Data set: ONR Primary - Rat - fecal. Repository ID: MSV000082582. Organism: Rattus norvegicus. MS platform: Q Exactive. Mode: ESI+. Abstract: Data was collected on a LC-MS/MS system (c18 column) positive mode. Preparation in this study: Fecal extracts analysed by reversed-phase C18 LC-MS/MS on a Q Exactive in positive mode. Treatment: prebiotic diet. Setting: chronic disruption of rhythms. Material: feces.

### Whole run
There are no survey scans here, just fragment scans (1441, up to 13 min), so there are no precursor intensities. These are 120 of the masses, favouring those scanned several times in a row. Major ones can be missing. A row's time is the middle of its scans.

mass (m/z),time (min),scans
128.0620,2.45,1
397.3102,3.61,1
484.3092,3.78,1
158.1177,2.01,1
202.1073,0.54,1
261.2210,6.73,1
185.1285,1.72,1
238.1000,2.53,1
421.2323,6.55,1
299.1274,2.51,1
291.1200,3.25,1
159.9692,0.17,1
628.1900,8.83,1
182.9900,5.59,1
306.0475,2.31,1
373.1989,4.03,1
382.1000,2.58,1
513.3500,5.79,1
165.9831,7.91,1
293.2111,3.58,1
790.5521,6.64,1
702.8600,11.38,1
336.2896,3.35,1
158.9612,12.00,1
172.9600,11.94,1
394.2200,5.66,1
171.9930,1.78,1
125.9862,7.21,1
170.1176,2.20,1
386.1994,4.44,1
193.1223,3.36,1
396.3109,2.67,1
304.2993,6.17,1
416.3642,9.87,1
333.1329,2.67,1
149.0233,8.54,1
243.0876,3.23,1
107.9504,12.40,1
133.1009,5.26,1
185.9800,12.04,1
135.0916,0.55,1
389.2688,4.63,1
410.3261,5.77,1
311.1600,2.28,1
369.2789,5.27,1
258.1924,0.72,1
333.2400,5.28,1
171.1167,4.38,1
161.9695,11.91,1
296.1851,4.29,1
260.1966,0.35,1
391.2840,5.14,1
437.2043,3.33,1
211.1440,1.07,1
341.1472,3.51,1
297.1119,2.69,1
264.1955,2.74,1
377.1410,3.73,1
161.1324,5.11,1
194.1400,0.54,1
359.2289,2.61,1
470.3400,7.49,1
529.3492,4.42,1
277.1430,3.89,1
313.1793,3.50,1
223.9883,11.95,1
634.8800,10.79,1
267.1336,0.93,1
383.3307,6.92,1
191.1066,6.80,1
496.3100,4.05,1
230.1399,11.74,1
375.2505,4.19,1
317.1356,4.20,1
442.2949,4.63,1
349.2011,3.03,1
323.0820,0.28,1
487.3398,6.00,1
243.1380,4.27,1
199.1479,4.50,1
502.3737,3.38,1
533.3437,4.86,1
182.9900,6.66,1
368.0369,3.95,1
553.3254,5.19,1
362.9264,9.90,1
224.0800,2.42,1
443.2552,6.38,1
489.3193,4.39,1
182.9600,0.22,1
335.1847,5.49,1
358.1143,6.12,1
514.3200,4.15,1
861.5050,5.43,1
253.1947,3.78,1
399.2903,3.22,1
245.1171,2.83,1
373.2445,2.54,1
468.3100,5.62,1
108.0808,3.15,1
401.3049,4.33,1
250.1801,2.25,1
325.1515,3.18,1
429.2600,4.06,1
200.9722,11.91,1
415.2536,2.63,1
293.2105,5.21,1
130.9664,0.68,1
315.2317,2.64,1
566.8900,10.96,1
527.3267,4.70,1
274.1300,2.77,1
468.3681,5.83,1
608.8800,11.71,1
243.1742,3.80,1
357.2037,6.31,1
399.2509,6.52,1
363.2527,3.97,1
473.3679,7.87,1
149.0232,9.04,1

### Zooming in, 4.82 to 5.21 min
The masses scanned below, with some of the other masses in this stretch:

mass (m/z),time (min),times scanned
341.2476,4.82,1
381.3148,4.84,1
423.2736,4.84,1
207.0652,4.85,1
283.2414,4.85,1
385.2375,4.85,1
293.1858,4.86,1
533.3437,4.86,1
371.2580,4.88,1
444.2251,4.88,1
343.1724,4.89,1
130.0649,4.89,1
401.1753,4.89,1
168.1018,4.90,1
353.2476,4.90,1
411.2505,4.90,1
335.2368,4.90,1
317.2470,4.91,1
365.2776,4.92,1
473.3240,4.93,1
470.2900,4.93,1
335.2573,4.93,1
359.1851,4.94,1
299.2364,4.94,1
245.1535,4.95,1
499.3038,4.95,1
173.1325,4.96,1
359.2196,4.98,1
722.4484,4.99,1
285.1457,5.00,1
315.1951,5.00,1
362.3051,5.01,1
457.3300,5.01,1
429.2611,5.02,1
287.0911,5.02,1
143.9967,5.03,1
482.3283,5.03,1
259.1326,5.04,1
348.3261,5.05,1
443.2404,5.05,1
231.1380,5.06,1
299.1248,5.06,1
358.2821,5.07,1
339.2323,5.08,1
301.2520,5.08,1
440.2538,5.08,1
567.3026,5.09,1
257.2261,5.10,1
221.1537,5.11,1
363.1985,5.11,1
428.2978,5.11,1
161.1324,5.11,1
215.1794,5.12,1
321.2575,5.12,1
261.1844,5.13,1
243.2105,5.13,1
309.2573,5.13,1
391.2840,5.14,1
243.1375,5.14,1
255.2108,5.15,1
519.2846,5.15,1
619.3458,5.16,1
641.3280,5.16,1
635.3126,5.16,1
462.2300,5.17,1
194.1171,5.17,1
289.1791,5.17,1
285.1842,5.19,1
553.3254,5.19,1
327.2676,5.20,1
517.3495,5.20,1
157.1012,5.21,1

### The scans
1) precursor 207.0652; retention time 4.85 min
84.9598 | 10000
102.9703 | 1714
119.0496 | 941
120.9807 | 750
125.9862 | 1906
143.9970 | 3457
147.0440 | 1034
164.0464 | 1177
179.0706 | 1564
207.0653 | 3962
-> Reads as calcium adduct ion (CaC5H15N2O4+). (p = 0.87)

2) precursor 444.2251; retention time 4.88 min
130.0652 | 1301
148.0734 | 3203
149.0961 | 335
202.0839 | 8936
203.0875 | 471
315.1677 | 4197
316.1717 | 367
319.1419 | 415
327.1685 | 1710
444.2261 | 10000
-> Best ion formula, uncertain: C25H31N3NaO3+. (p = 0.89). Likely class: Indoles and derivatives.
Peak assignments:
  m/z 130.0652 C9H8N+
  m/z 148.0734 C7H11NNaO+
  m/z 202.0839 C10H13NNaO2+
  m/z 315.1677 C16H24N2NaO3+ loss of C9H7N
  m/z 319.1419 C18H20N2NaO2+ loss of C7H11NO
  m/z 327.1685 C17H24N2NaO3+ loss of C8H7N
  m/z 444.2261 C25H31N3NaO3+ precursor

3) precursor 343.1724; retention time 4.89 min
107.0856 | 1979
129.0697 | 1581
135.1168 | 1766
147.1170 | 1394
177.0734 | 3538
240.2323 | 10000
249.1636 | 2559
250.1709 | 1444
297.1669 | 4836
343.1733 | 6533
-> Best ion formula, uncertain: C21H27O2S+. (p = 0.58).
Peak assignments:
  m/z 107.0856 C8H11+
  m/z 129.0697 C10H9+
  m/z 135.1168 C10H15+
  m/z 147.1170 C11H15+ loss of C10H12O2S
  m/z 177.0734 C11H13S+ loss of C10H14O2
  m/z 249.1636 C19H21+ loss of C2H6O2S
  m/z 250.1709 C19H22+•
  m/z 297.1669 C20H25S+ loss of CH2O2
  m/z 343.1733 C21H27O2S+ precursor

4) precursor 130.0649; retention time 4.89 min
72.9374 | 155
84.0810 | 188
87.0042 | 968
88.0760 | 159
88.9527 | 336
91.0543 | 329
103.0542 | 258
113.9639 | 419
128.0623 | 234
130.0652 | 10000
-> Neutral losses: HCN to 103.0542. Fragments with one fitting formula: 103.0542 C8H7+.

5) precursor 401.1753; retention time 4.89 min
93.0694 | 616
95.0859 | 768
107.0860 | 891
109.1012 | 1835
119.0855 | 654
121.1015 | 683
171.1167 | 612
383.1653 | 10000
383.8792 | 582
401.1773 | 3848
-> Neutral losses: H2O to 383.1653. Ranked ion formulas (unconfirmed): C26H25O4+ 0.66; C14H29N2O11+ 0.26. If C26H25O4+: assigned product ions: 383.1653 C26H23O3+, 171.1167 C13H15+, 121.1015 C9H13+, 119.0855 C9H11+, 109.1012 C8H13+, 107.0860 C8H11+, 95.0859 C7H11+, 93.0694 C7H9+.

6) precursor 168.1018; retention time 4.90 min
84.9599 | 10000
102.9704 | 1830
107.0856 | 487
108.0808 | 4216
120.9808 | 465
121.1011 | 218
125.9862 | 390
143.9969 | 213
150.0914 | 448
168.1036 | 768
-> Best ion formula, uncertain: C9H14NO2+. Some main peaks are unassigned, so the spectrum may be mixed.

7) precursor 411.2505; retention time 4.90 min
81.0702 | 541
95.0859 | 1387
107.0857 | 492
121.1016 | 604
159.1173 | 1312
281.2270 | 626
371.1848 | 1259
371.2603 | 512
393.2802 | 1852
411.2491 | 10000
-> Best ion formula, uncertain: C24H36NaO4+. (p = 0.60).
Peak assignments:
  m/z 81.0702 C6H9+
  m/z 95.0859 C7H11+
  m/z 107.0857 C8H11+
  m/z 121.1016 C9H13+
  m/z 159.1173 C12H15+
  m/z 281.2270 C21H29+ loss of C3H7NaO4
  m/z 411.2491 C24H36NaO4+ precursor

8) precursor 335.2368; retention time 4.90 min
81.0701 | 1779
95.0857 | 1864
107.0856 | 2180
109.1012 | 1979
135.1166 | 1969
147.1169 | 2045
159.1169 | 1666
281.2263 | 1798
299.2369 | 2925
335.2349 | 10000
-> Ranked ion formulas (unconfirmed): C24H31O+ 0.87. If C24H31O+: fragments: 281.2263 C21H29+, 159.1169 C12H15+, 147.1169 C11H15+, 135.1166 C10H15+, 109.1012 C8H13+, 107.0856 C8H11+, 95.0857 C7H11+, 81.0701 C6H9+.

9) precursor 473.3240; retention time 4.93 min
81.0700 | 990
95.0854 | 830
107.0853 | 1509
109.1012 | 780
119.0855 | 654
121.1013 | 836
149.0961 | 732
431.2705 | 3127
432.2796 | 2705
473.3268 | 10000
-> C29H45O5+; most likely C29H44O5 as [M+H]+. No structure assigned. This scan alone may not settle the call. (p = 0.82).
Peak assignments:
  m/z 81.0700 C6H9+
  m/z 95.0854 C7H11+
  m/z 107.0853 C8H11+
  m/z 109.1012 C8H13+
  m/z 119.0855 C9H11+
  m/z 121.1013 C9H13+
  m/z 149.0961 C10H13O+
  m/z 473.3268 C29H45O5+ precursor

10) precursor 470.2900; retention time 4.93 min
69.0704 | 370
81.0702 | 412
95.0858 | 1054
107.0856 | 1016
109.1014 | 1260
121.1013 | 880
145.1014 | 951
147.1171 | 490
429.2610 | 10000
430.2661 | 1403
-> Fragments with one fitting formula: 145.1014 C11H13+, 121.1013 C9H13+, 109.1014 C8H13+, 107.0856 C8H11+, 95.0858 C7H11+.

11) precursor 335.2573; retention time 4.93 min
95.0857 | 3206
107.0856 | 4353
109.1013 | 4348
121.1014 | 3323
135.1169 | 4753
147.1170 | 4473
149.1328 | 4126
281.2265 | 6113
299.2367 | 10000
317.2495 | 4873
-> Neutral losses: 2 H2O to 299.2367, 3 H2O to 281.2265. Fragments with one fitting formula: 149.1328 C11H17+, 147.1170 C11H15+, 135.1169 C10H15+, 121.1014 C9H13+, 109.1013 C8H13+, 107.0856 C8H11+, 95.0857 C7H11+.

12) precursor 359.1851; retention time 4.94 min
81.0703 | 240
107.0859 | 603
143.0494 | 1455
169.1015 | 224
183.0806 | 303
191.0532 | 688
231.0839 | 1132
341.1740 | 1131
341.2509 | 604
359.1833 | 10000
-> Neutral losses: H2O to 341.1740. Fragments with one fitting formula: 169.1015 C13H13+, 107.0859 C8H11+, 81.0703 C6H9+.

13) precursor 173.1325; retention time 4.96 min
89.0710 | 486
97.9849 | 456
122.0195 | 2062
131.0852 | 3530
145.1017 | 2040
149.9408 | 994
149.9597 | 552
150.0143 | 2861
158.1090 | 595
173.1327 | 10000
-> Ion formula C13H17+; adduct and structure open.

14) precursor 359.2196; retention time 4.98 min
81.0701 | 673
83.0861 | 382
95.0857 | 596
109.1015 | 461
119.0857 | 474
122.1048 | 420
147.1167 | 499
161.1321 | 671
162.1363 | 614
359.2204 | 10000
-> Best ion formula, uncertain: C20H32NaO4+. This scan alone may not settle the call. (p = 0.82).
Peak assignments:
  m/z 81.0701 C6H9+
  m/z 83.0861 C6H11+
  m/z 95.0857 C7H11+
  m/z 109.1015 C8H13+
  m/z 119.0857 C9H11+
  m/z 147.1167 C11H15+
  m/z 161.1321 C12H17+ loss of C8H15NaO4
  m/z 359.2204 C20H32NaO4+ precursor
Possible structures for C20H32O4 [M+Na]+ (probability):
  Prostaglandin A1, CCCCCC(O)C=CC1C=CC(=O)C1CCCCCCC(=O)O (7%)
  CC1C(=O)C2(C)CCC3C(CCC4CC(O)CCC43C)C2C1(O)O (3%)
  PGB1, CCCCCC(O)C=CC1=C(CCCCCCC(=O)O)C(=O)CC1 (3%)
  none of these (87%)

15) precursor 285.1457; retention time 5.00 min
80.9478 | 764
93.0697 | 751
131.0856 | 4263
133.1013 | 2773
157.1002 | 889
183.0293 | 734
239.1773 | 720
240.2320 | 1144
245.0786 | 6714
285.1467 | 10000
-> Ion formula C16H22NaO3+; adduct and structure open. Another ion of the same compound would help confirm this.

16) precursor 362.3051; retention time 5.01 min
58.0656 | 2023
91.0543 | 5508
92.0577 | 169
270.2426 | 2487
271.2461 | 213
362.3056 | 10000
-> [M]+ of C23H40NO2; probably C[N+](C)(CCCCCCCCCCCCCC(=O)O)Cc1ccccc1 or a near isomer. (p = 0.77). Likely class: Benzene and substituted derivatives.
Peak assignments:
  m/z 58.0656 C3H8N+
  m/z 91.0543 C7H7+
  m/z 270.2426 C16H32NO2+ loss of C7H8
  m/z 362.3056 C23H40NO2+ precursor

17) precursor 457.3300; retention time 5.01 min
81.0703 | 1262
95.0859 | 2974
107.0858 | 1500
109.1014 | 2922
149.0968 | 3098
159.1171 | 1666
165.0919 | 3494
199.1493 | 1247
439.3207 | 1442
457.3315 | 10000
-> Best ion formula, uncertain: C29H45O4+. (p = 0.55).
Peak assignments:
  m/z 81.0703 C6H9+
  m/z 95.0859 C7H11+
  m/z 107.0858 C8H11+
  m/z 109.1014 C8H13+
  m/z 149.0968 C10H13O+
  m/z 159.1171 C12H15+
  m/z 165.0919 C10H13O2+
  m/z 199.1493 C15H19+
  m/z 439.3207 C29H43O3+ loss of H2O
  m/z 457.3315 C29H45O4+ precursor

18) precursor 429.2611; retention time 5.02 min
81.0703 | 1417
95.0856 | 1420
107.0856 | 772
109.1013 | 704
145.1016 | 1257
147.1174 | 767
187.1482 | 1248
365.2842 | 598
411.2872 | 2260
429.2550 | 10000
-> Fragments with one fitting formula: 147.1174 C11H15+, 145.1016 C11H13+, 109.1013 C8H13+, 107.0856 C8H11+, 95.0856 C7H11+, 81.0703 C6H9+.

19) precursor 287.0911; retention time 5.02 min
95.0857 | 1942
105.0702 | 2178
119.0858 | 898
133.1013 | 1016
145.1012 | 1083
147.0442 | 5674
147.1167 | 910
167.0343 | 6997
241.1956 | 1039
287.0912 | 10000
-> Tentatively Sakuranetin, COc1cc(O)c2c(c1)OC(c1ccc(O)cc1)CC2=O or a related isomer (C16H14O5, [M+H]+). (p = 0.58).
Peak assignments:
  m/z 105.0702 C8H9+ loss of C8H6O5
  m/z 119.0858 C9H11+ loss of C7H4O5
  m/z 147.0442 C9H7O2+ loss of C7H8O3
  m/z 167.0343 C8H7O4+ loss of C8H8O
  m/z 287.0912 C16H15O5+ precursor
Possible structures for C16H14O5 [M+H]+ (probability):
  Helichrysetin, COc1cc(O)cc(O)c1C(=O)C=Cc1ccc(O)cc1 (11%)
  Sakuranetin, COc1cc(O)c2c(c1)OC(c1ccc(O)cc1)CC2=O (11%)
  COc1cc(O)cc2c1C(=O)CC(c1ccc(O)cc1)O2 (3%)
  none of these (75%)

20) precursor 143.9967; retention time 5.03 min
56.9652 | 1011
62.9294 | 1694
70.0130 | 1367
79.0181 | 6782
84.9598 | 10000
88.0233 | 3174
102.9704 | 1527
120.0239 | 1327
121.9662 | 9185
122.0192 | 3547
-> Likely inorganic or metal-containing ion. This scan alone may not settle the call. (p = 0.78)

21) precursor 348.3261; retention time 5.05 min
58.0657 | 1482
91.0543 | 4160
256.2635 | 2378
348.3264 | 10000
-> Ion formula C23H42NO+; adduct and structure open. (p = 1.00). Likely class: Benzene and substituted derivatives.
Peak assignments:
  m/z 58.0657 C3H8N+
  m/z 91.0543 C7H7+
  m/z 256.2635 C16H34NO+ loss of C7H8
  m/z 348.3264 C23H42NO+ precursor

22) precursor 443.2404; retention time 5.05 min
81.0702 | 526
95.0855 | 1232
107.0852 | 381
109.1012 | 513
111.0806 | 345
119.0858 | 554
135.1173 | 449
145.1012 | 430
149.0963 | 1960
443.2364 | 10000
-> Fragments with one fitting formula: 149.0963 C10H13O+, 145.1012 C11H13+, 135.1173 C10H15+, 119.0858 C9H11+, 111.0806 C7H11O+, 109.1012 C8H13+, 107.0852 C8H11+, 95.0855 C7H11+, 81.0702 C6H9+. Ranked ion formulas (unconfirmed): C24H36NaO6+ 0.09.

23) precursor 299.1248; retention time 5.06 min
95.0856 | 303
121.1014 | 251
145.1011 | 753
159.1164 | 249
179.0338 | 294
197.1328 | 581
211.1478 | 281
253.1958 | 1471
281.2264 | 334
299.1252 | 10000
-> Ion formula C16H20NaO4+; adduct and structure open. Another ion of the same compound would help confirm this. (p = 0.94).
Peak assignments:
  m/z 95.0856 C7H11+
  m/z 121.1014 C9H13+ loss of C7H7NaO4
  m/z 145.1011 C11H13+ loss of C5H7NaO4
  m/z 159.1164 C12H15+ loss of C4H5NaO4
  m/z 179.0338 C9H7O4+ loss of C7H13Na
  m/z 197.1328 C15H17+ loss of CH3NaO4
  m/z 299.1252 C16H20NaO4+ precursor

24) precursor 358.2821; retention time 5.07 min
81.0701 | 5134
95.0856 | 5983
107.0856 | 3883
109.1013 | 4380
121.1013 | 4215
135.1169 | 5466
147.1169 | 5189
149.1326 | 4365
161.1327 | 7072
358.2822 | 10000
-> Fragments with one fitting formula: 161.1327 C12H17+, 149.1326 C11H17+, 147.1169 C11H15+, 135.1169 C10H15+, 121.1013 C9H13+, 109.1013 C8H13+, 107.0856 C8H11+, 95.0856 C7H11+, 81.0701 C6H9+.

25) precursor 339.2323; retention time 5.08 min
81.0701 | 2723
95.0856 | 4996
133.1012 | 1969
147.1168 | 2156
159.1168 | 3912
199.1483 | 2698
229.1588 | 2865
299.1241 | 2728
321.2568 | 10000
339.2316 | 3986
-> Fragments with one fitting formula: 159.1168 C12H15+, 147.1168 C11H15+, 133.1012 C10H13+, 95.0856 C7H11+, 81.0701 C6H9+.

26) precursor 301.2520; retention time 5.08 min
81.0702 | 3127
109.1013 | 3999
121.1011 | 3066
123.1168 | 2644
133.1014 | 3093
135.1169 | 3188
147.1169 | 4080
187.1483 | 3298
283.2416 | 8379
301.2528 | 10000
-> Ion formula C21H33O+; adduct and structure open. (p = 1.00). Likely class: Steroids and steroid derivatives.
Peak assignments:
  m/z 81.0702 C6H9+
  m/z 109.1013 C8H13+ loss of C13H20O
  m/z 121.1011 C9H13+ loss of C12H20O
  m/z 123.1168 C9H15+ loss of C12H18O
  m/z 133.1014 C10H13+ loss of C11H20O
  m/z 135.1169 C10H15+ loss of C11H18O
  m/z 147.1169 C11H15+ loss of C10H18O
  m/z 187.1483 C14H19+ loss of C7H14O
  m/z 283.2416 C21H31+ loss of H2O
  m/z 301.2528 C21H33O+ precursor

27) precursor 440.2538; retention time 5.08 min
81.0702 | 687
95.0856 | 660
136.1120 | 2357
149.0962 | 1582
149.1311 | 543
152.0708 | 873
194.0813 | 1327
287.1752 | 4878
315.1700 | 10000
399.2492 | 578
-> Best ion formula, uncertain: C25H34N3O4+. This spectrum alone may not be enough to confirm it. (p = 0.61).
Peak assignments:
  m/z 81.0702 C6H9+
  m/z 95.0856 C7H11+
  m/z 136.1120 C9H14N+
  m/z 149.0962 C10H13O+
  m/z 152.0708 C8H10NO2+
  m/z 194.0813 C10H12NO3+
  m/z 287.1752 C17H23N2O2+ loss of C8H11NO2
  m/z 315.1700 C18H23N2O3+ loss of C7H11NO

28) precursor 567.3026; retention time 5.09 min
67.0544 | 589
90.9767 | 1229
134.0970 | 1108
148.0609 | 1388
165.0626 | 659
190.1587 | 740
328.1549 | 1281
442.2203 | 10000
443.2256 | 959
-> Fragments with one fitting formula: 134.0970 C9H12N+, 67.0544 C5H7+.

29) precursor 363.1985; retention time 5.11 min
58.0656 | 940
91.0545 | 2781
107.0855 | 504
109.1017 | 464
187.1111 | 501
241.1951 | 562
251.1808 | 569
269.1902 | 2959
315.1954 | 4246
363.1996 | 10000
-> Neutral losses: CH4S to 315.1954. Fragments with one fitting formula: 109.1017 C8H13+, 107.0855 C8H11+, 91.0545 C7H7+, 58.0656 C3H8N+. Commonly read as 91.0545 (benzyl or tropylium), though other structures fit.

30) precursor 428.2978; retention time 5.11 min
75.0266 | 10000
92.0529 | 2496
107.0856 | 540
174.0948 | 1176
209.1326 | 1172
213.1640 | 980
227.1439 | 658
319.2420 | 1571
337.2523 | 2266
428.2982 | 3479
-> Best ion formula, uncertain: C27H42NOS+. (p = 0.51).
Peak assignments:
  m/z 75.0266 C3H7S+
  m/z 92.0529 C3H10NS+
  m/z 107.0856 C8H11+
  m/z 174.0948 C8H16NOS+
  m/z 209.1326 C16H17+
  m/z 213.1640 C16H21+
  m/z 227.1439 C16H19O+
  m/z 319.2420 C24H31+
  m/z 337.2523 C24H33O+ loss of C3H9NS
  m/z 428.2982 C27H42NOS+ precursor
Possible structures for C27H45NO3S [M+H-2H2O]+ (probability):
  CSCCNC(=O)CCC(C)C1CCC2C3C=CC4CC(O)CCC4(C)C3CC(O)C12C (in silico) (19%)
  none of these (81%)

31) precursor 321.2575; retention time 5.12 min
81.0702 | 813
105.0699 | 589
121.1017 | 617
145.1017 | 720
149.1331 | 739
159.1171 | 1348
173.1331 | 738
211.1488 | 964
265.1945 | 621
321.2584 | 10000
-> Best ion formula, uncertain: C24H33+. This scan alone may not settle the call. (p = 0.85).
Peak assignments:
  m/z 81.0702 C6H9+
  m/z 105.0699 C8H9+
  m/z 121.1017 C9H13+
  m/z 145.1017 C11H13+ loss of C13H20
  m/z 149.1331 C11H17+ loss of C13H16
  m/z 159.1171 C12H15+ loss of C12H18
  m/z 173.1331 C13H17+ loss of C11H16
  m/z 211.1488 C16H19+ loss of C8H14
  m/z 265.1945 C20H25+ loss of C4H8
  m/z 321.2584 C24H33+ precursor
Possible structures for C24H36O2 [M+H-2H2O]+ (probability):
  CC12CCC(O)CC1=CC(O)C1C2CCC2(C)C(C3=CCCC3)CCC12 (26%)
  CC#CC(C)(O)C1CCC2C3CC=C4CC(O)CCC4(C)C3CCC21C (5%)
  CC12CCC(C3=CCCC3)CC1=CC(O)C1C2CCC2(C)C(O)CCC12 (5%)
  C=CCC1(O)CC2C3CC=C4CC(O)CCC4(C)C3CCC2(C)C1=CC (3%)
  none of these (61%)

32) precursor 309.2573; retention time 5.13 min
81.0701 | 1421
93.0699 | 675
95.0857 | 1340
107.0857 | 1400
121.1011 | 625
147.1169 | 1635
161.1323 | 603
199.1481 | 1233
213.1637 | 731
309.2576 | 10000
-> Best ion formula, uncertain: C23H33+. This scan alone may not settle the call. (p = 0.83).
Peak assignments:
  m/z 81.0701 C6H9+
  m/z 93.0699 C7H9+
  m/z 95.0857 C7H11+
  m/z 107.0857 C8H11+
  m/z 121.1011 C9H13+ loss of C14H20
  m/z 147.1169 C11H15+ loss of C12H18
  m/z 161.1323 C12H17+ loss of C11H16
  m/z 199.1481 C15H19+ loss of C8H14
  m/z 213.1637 C16H21+ loss of C7H12
  m/z 309.2576 C23H33+ precursor

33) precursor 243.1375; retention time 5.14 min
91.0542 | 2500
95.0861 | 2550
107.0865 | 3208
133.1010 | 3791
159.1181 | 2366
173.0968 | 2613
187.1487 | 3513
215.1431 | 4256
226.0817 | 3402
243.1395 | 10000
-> Best ion formula, uncertain: C16H19O2+. (p = 0.74).
Peak assignments:
  m/z 91.0542 C7H7+ loss of C9H12O2
  m/z 95.0861 C7H11+ loss of C9H8O2
  m/z 107.0865 C8H11+ loss of C8H8O2
  m/z 133.1010 C10H13+ loss of C6H6O2
  m/z 173.0968 C12H13O+ loss of C4H6O
  m/z 187.1487 C14H19+ loss of C2O2
  m/z 215.1431 C15H19O+ loss of CO
  m/z 243.1395 C16H19O2+ precursor

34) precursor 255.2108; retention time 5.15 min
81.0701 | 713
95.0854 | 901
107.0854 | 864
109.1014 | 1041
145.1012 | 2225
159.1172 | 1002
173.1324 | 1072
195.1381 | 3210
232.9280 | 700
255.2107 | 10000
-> Ion formula C19H27+; adduct and structure open. (p = 0.99).
Peak assignments:
  m/z 81.0701 C6H9+ loss of C13H18
  m/z 95.0854 C7H11+ loss of C12H16
  m/z 107.0854 C8H11+ loss of C11H16
  m/z 109.1014 C8H13+ loss of C11H14
  m/z 145.1012 C11H13+ loss of C8H14
  m/z 159.1172 C12H15+ loss of C7H12
  m/z 173.1324 C13H17+ loss of C6H10
  m/z 255.2107 C19H27+ precursor

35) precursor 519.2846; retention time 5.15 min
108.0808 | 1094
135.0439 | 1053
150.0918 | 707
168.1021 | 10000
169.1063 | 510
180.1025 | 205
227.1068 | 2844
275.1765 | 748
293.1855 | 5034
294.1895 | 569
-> Fragments with one fitting formula: 150.0918 C9H12NO+, 108.0808 C7H10N+. Ranked ion formulas (unconfirmed): C31H39N2O5+ 0.39.

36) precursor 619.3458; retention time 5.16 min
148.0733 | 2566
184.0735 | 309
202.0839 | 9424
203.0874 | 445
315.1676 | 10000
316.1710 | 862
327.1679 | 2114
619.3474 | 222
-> [M+Na]+ of C33H48N4O6, probably Stercobilinogen, CCC1C(=O)NC(Cc2[nH]c(Cc3[nH]c(CC4NC(=O)C(C)C4CC)c(C)c3CCC(=O)O)c(CCC(=O)O)c2C)C1C. (p = 0.77).
Peak assignments:
  m/z 148.0733 C7H11NNaO+
  m/z 202.0839 C10H13NNaO2+
  m/z 619.3474 C33H48N4NaO6+ precursor
Possible structures for C33H48N4O6 [M+Na]+ (probability):
  Stercobilinogen, CCC1C(=O)NC(Cc2[nH]c(Cc3[nH]c(CC4NC(=O)C(C)C4CC)c(C)c3CCC(=O)O)c(CCC(=O)O)c2C)C1C (77%)
  none of these (23%)

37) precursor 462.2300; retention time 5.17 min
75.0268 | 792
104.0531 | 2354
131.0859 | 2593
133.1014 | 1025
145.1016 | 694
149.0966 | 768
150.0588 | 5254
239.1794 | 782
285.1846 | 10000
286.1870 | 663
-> Fragments with one fitting formula: 149.0966 C10H13O+, 145.1016 C11H13+, 133.1014 C10H13+, 131.0859 C10H11+. Ranked ion formulas (unconfirmed): C25H36NO5S+ 0.50.

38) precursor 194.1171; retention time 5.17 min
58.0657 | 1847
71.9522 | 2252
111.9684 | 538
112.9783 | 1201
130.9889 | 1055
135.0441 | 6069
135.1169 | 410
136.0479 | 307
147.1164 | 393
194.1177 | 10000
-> C11H16NO2+; most likely C11H16NO2 as [M]+. No structure assigned. (p = 0.81).
Peak assignments:
  m/z 58.0657 C3H8N+ loss of C8H8O2
  m/z 135.0441 C8H7O2+ loss of C3H9N
  m/z 135.1169 C10H15+ loss of CHNO2
  m/z 194.1177 C11H16NO2+ precursor
Possible structures for C11H16NO2 [M]+ (probability):
  (4-carboxyphenyl)methyl-trimethylazanium, C[N+](C)(C)Cc1ccc(C(=O)O)cc1 (48%)
  (3-carboxyphenyl)methyl-trimethylazanium, C[N+](C)(C)Cc1cccc(C(=O)O)c1 (3%)
  none of these (49%)

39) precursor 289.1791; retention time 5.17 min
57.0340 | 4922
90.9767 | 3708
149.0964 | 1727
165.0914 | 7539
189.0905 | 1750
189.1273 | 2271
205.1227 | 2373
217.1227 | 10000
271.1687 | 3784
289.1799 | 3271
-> Ion formula C18H25O3+; adduct and structure open. (p = 0.99).
Peak assignments:
  m/z 57.0340 C3H5O+
  m/z 149.0964 C10H13O+ loss of C8H12O2
  m/z 165.0914 C10H13O2+ loss of C8H12O
  m/z 189.0905 C12H13O2+ loss of C6H12O
  m/z 189.1273 C13H17O+ loss of C5H8O2
  m/z 205.1227 C13H17O2+ loss of C5H8O
  m/z 217.1227 C14H17O2+ loss of C4H8O
  m/z 271.1687 C18H23O2+ loss of H2O
  m/z 289.1799 C18H25O3+ precursor

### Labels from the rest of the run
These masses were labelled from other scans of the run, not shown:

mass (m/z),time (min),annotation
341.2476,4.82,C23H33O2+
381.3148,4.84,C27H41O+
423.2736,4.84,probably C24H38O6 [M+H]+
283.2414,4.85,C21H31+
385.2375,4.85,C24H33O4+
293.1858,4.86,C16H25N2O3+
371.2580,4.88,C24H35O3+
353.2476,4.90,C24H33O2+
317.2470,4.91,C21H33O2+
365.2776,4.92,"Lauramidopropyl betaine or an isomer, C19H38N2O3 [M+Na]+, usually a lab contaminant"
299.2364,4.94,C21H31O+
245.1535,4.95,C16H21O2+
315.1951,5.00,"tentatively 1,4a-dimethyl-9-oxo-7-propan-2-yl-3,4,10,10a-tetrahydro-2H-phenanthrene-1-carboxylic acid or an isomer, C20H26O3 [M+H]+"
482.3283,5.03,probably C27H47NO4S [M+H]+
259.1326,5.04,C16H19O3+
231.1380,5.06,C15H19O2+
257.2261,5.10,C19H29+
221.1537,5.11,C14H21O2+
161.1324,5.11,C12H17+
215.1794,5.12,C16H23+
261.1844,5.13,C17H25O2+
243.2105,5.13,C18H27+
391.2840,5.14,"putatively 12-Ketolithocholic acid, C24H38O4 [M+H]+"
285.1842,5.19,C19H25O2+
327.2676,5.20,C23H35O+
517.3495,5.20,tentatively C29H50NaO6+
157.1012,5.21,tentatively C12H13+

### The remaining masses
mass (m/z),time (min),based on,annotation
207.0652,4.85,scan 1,probably a calcium adduct ion
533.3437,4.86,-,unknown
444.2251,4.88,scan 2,tentatively C25H31N3NaO3+
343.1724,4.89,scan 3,tentatively C21H27O2S+
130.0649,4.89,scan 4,unknown
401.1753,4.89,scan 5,unknown
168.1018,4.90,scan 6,tentatively C9H14NO2+ (the spectrum may be mixed)
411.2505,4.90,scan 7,tentatively C24H36NaO4+
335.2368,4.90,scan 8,unknown
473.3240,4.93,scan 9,probably C29H44O5 [M+H]+
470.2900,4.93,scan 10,unknown
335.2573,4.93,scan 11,unknown
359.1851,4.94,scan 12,unknown
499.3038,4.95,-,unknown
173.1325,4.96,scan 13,probably C13H17+
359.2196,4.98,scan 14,tentatively C20H32NaO4+
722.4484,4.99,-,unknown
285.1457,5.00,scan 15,probably C16H22NaO3+
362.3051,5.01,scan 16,"likely C[N+](C)(CCCCCCCCCCCCCC(=O)O)Cc1ccccc1 or an isomer, C23H40NO2 [M]+"
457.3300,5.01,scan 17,tentatively C29H45O4+
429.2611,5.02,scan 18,unknown
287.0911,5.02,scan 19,"tentatively Sakuranetin or an isomer, C16H14O5 [M+H]+"
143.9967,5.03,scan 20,probably an inorganic or metal-containing ion
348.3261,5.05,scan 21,C23H42NO+
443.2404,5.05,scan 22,unknown
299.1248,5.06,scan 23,probably C16H20NaO4+
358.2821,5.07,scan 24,unknown
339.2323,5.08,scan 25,unknown
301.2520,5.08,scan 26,C21H33O+
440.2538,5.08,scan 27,tentatively C25H34N3O4+
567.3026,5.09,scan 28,unknown
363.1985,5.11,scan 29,unknown
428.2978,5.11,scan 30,tentatively C27H42NOS+
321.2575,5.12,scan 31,tentatively C24H33+
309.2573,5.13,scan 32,tentatively C23H33+
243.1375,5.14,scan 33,tentatively C16H19O2+
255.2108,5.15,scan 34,C19H27+
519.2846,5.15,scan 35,unknown
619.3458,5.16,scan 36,"likely Stercobilinogen, C33H48N4O6 [M+Na]+"
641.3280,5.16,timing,probably [M+2Na-H]+ of the molecule that gives 619.3458 (likely Stercobilinogen)
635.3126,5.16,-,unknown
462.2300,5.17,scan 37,unknown
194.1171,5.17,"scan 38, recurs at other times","probably C11H16NO2 [M]+ (perhaps background, or a peak's tail)"
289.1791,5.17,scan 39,C18H25O3+
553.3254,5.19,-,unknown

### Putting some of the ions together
- At 5.16 min, 2 masses probably come from one molecule, likely Stercobilinogen (C33H48N4O6): 619.3458 [M+Na]+ and 641.3280 [M+2Na-H]+.